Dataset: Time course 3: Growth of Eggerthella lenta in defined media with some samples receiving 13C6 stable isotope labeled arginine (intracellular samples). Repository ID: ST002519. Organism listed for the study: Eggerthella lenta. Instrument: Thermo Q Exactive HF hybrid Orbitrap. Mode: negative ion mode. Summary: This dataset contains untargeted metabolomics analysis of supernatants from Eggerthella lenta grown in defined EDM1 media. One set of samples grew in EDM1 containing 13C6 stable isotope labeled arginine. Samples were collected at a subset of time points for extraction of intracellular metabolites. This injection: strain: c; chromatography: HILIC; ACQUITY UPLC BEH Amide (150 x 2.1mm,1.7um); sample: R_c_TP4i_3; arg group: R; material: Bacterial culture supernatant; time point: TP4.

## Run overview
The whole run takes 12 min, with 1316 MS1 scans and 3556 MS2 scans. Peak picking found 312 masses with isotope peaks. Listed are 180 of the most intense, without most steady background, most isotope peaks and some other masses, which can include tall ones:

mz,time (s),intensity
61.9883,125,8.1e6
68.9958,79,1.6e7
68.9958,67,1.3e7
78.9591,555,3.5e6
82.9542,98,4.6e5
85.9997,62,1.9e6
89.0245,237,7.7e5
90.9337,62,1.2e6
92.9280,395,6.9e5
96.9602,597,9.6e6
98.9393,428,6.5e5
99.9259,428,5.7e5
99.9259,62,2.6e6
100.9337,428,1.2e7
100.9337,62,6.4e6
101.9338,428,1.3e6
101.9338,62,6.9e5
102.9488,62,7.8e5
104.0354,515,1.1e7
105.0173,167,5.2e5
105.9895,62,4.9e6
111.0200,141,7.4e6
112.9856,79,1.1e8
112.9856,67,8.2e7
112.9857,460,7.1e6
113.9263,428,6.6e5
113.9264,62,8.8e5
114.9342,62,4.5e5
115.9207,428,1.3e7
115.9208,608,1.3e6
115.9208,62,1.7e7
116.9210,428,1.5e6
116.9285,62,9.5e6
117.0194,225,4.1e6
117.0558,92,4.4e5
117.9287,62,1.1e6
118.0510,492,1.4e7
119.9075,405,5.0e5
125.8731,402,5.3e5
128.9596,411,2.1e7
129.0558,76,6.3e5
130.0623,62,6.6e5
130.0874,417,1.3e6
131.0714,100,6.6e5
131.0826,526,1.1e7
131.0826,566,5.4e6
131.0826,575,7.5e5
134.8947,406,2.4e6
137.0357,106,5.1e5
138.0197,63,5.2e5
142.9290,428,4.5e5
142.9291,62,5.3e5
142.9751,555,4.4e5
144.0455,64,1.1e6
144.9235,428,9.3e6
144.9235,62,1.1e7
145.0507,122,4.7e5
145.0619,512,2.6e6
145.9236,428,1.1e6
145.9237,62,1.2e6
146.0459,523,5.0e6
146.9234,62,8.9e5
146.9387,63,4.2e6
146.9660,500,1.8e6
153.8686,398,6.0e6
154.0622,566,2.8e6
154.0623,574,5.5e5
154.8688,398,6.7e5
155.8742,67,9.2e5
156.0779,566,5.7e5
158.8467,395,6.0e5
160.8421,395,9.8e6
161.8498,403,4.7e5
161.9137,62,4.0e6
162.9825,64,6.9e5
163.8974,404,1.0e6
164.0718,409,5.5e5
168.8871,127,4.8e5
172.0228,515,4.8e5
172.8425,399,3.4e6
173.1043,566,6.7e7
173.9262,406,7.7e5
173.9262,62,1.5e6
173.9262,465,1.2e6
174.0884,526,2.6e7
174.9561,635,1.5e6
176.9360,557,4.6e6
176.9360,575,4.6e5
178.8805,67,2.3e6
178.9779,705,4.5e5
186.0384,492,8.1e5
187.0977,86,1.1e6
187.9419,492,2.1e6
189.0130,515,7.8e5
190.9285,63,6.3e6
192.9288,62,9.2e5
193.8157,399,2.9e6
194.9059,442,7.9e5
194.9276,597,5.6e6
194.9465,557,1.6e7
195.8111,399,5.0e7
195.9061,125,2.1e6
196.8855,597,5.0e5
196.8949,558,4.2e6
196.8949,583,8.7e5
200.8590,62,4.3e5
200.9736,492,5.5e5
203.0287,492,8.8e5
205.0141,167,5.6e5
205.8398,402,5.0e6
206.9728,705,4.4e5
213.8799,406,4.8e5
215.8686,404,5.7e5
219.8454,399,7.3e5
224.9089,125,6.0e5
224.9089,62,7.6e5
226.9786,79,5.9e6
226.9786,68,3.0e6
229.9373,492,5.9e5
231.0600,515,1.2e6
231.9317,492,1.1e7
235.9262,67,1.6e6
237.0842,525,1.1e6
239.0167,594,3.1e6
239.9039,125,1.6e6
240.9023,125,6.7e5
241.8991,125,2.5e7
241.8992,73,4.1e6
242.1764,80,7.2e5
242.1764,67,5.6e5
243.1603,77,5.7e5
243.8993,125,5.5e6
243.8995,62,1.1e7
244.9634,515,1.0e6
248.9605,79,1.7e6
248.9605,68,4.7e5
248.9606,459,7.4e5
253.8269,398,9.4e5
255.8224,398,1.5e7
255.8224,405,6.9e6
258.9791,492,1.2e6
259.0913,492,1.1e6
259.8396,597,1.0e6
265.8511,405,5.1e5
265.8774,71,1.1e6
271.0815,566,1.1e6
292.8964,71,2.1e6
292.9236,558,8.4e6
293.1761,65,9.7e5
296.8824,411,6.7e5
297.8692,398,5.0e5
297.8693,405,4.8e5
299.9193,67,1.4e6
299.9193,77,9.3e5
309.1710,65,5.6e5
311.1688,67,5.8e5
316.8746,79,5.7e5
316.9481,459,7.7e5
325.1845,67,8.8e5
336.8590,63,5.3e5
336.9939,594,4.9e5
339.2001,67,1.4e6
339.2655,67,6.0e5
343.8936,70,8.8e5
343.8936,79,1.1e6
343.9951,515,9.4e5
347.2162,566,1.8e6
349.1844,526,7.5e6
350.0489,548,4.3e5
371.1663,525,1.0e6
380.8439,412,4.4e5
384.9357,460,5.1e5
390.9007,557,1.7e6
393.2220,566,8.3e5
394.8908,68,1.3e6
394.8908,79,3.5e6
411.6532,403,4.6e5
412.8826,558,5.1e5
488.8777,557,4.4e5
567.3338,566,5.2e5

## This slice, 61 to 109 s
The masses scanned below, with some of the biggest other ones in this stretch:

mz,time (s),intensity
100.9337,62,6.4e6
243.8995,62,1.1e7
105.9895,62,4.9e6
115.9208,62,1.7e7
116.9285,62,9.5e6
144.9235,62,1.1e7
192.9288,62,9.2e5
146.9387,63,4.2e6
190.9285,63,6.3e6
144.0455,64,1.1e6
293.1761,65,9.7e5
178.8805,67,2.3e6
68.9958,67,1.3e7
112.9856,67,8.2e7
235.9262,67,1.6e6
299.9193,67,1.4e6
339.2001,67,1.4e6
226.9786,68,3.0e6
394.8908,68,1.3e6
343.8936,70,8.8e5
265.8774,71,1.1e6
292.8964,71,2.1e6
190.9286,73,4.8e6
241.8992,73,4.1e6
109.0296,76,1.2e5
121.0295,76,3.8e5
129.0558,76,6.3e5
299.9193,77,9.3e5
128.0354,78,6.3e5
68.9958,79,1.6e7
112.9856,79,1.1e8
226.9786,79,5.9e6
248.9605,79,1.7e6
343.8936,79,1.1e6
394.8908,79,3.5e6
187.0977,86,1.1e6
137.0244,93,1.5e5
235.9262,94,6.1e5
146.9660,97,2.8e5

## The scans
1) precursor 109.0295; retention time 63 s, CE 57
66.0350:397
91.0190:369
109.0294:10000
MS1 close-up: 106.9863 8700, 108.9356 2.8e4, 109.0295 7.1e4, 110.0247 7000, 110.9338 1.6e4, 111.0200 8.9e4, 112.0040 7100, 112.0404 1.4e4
Ion formula C6H5O2-; adduct and structure open. A better scan would help confirm this.

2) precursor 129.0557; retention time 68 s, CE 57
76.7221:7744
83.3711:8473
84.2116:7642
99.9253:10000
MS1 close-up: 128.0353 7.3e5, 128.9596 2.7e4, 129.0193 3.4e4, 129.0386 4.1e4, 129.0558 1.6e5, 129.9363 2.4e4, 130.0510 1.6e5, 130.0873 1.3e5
Ion formula C6H9O3-; adduct and structure open. A better scan would help confirm this. Much of the strong signal is not assigned to this ion.

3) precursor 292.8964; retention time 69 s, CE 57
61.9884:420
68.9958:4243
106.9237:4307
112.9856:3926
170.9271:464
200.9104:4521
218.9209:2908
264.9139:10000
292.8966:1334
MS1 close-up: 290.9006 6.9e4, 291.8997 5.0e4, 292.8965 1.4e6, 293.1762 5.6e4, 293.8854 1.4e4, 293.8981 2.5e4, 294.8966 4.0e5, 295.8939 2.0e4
Reads as inorganic or metal-containing ion.

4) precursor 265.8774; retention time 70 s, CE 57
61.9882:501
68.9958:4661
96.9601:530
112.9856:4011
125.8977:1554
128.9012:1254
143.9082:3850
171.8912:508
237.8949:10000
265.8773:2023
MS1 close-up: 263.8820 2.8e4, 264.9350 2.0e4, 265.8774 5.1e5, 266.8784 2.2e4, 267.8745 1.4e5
Reads as inorganic or metal-containing ion.

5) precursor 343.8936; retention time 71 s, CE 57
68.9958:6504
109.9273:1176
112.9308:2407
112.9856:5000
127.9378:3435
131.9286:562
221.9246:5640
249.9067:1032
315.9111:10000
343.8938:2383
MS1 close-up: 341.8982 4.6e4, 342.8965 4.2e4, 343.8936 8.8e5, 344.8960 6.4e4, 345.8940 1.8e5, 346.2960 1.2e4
Reads as inorganic or metal-containing ion.

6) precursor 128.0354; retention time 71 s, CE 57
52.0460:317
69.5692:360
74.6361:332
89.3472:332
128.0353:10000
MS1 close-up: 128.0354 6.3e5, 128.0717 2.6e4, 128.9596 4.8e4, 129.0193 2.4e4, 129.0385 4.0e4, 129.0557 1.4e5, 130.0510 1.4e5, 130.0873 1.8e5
Ion formula C5H6NO3-; adduct and structure open. A better scan would help confirm this.

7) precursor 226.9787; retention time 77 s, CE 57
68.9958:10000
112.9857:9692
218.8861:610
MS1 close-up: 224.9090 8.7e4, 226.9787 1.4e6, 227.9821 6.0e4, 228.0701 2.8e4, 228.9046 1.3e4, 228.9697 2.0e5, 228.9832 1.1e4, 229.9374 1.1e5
Ion formula C4HF6O4-; adduct and structure open.
Annotated peaks: m/z 68.9958 CF3- (loss of C3HF3O4); m/z 112.9857 C2F3O2- (loss of C2HF3O2)

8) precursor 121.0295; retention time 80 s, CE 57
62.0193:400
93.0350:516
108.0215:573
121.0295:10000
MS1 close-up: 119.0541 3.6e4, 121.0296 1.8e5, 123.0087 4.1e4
Likely formula C7H6O2 ([M-H]-, ion C7H5O2-).
Possible structures for C7H6O2 [M-H]- (probability): 2-Hydroxybenzaldehyde, O=Cc1ccccc1O: 0.43; 3-Hydroxybenzaldehyde, O=Cc1cccc(O)c1: 0.09; not listed: 0.48
Annotated peaks: m/z 93.0350 C6H5O- (loss of CO); m/z 108.0215 C6H4O2-•; m/z 121.0295 C7H5O2- (precursor)

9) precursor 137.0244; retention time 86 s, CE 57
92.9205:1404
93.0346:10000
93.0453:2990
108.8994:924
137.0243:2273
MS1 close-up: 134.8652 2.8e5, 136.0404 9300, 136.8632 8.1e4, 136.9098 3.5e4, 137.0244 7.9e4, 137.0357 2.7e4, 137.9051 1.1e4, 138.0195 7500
Ion formula C7H5O3-; adduct and structure open.
Annotated peaks: m/z 93.0346 C6H5O- (loss of CO2); m/z 137.0243 C7H5O3- (precursor)

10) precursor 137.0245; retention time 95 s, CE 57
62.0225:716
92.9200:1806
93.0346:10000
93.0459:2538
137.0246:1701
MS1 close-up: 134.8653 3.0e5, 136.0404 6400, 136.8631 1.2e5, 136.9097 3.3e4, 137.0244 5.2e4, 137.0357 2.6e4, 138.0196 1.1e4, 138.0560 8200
Ion formula C7H5O3-; adduct and structure open.
Annotated peaks: m/z 93.0346 C6H5O- (loss of CO2); m/z 137.0246 C7H5O3- (precursor)

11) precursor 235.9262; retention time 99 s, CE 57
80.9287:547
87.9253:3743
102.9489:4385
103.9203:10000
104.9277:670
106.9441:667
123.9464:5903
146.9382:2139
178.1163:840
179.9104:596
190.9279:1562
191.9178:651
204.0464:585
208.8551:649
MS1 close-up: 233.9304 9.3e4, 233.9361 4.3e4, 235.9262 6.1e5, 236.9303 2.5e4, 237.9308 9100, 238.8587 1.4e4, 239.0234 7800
Reads as inorganic or metal-containing ion.

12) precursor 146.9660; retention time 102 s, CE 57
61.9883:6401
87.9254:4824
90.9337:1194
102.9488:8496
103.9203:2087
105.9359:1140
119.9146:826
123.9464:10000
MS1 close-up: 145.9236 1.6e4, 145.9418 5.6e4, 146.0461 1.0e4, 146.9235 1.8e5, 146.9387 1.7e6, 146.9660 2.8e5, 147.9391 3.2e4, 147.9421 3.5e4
Reads as inorganic or metal-containing ion. The spectrum may be mixed.

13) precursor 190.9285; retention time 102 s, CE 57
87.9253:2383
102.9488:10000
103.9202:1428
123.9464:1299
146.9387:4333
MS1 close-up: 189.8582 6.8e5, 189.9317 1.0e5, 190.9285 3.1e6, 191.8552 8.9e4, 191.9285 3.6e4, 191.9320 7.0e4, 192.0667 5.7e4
Reads as inorganic or metal-containing ion.

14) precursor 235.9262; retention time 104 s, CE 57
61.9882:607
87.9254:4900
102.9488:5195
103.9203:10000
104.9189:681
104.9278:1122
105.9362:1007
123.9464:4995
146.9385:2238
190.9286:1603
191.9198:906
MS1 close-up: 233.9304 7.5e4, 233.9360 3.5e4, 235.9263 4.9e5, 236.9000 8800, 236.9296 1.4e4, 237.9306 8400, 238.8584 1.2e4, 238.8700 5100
Reads as inorganic or metal-containing ion.

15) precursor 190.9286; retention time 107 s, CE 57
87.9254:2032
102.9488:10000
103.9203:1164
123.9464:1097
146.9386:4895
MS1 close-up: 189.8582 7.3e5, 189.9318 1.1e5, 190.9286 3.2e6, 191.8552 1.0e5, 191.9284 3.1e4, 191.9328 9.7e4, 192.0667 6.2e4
Reads as inorganic or metal-containing ion.

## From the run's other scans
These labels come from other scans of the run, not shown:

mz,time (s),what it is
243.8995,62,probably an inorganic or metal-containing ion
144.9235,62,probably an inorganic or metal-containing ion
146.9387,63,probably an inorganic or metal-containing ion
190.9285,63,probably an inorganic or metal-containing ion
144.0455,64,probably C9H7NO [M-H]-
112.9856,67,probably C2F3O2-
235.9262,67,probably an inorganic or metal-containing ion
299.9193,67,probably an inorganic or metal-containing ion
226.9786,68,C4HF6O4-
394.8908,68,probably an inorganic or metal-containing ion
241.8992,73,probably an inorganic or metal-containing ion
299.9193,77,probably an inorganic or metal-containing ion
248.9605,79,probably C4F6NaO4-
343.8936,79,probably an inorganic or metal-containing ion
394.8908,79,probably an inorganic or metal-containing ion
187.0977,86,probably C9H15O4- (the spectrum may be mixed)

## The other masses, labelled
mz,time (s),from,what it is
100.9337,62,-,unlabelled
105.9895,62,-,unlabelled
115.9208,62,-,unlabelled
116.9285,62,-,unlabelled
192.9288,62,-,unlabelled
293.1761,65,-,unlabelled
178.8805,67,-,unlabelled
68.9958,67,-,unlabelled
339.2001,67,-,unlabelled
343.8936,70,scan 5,probably an inorganic or metal-containing ion
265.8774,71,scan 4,probably an inorganic or metal-containing ion
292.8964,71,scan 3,probably an inorganic or metal-containing ion
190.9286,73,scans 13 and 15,probably an inorganic or metal-containing ion
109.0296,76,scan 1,probably C6H5O2-
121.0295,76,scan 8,probably C7H6O2 [M-H]-
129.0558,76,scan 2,probably C6H9O3- (the spectrum may be mixed)
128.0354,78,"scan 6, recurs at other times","probably C5H6NO3- (perhaps background, or a peak's tail)"
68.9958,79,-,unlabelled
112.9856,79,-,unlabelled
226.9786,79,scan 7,C4HF6O4-
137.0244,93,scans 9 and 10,C7H5O3-
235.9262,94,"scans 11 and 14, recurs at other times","probably an inorganic or metal-containing ion (perhaps background, or a peak's tail)"
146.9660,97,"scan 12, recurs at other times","probably an inorganic or metal-containing ion (perhaps background, or a peak's tail)"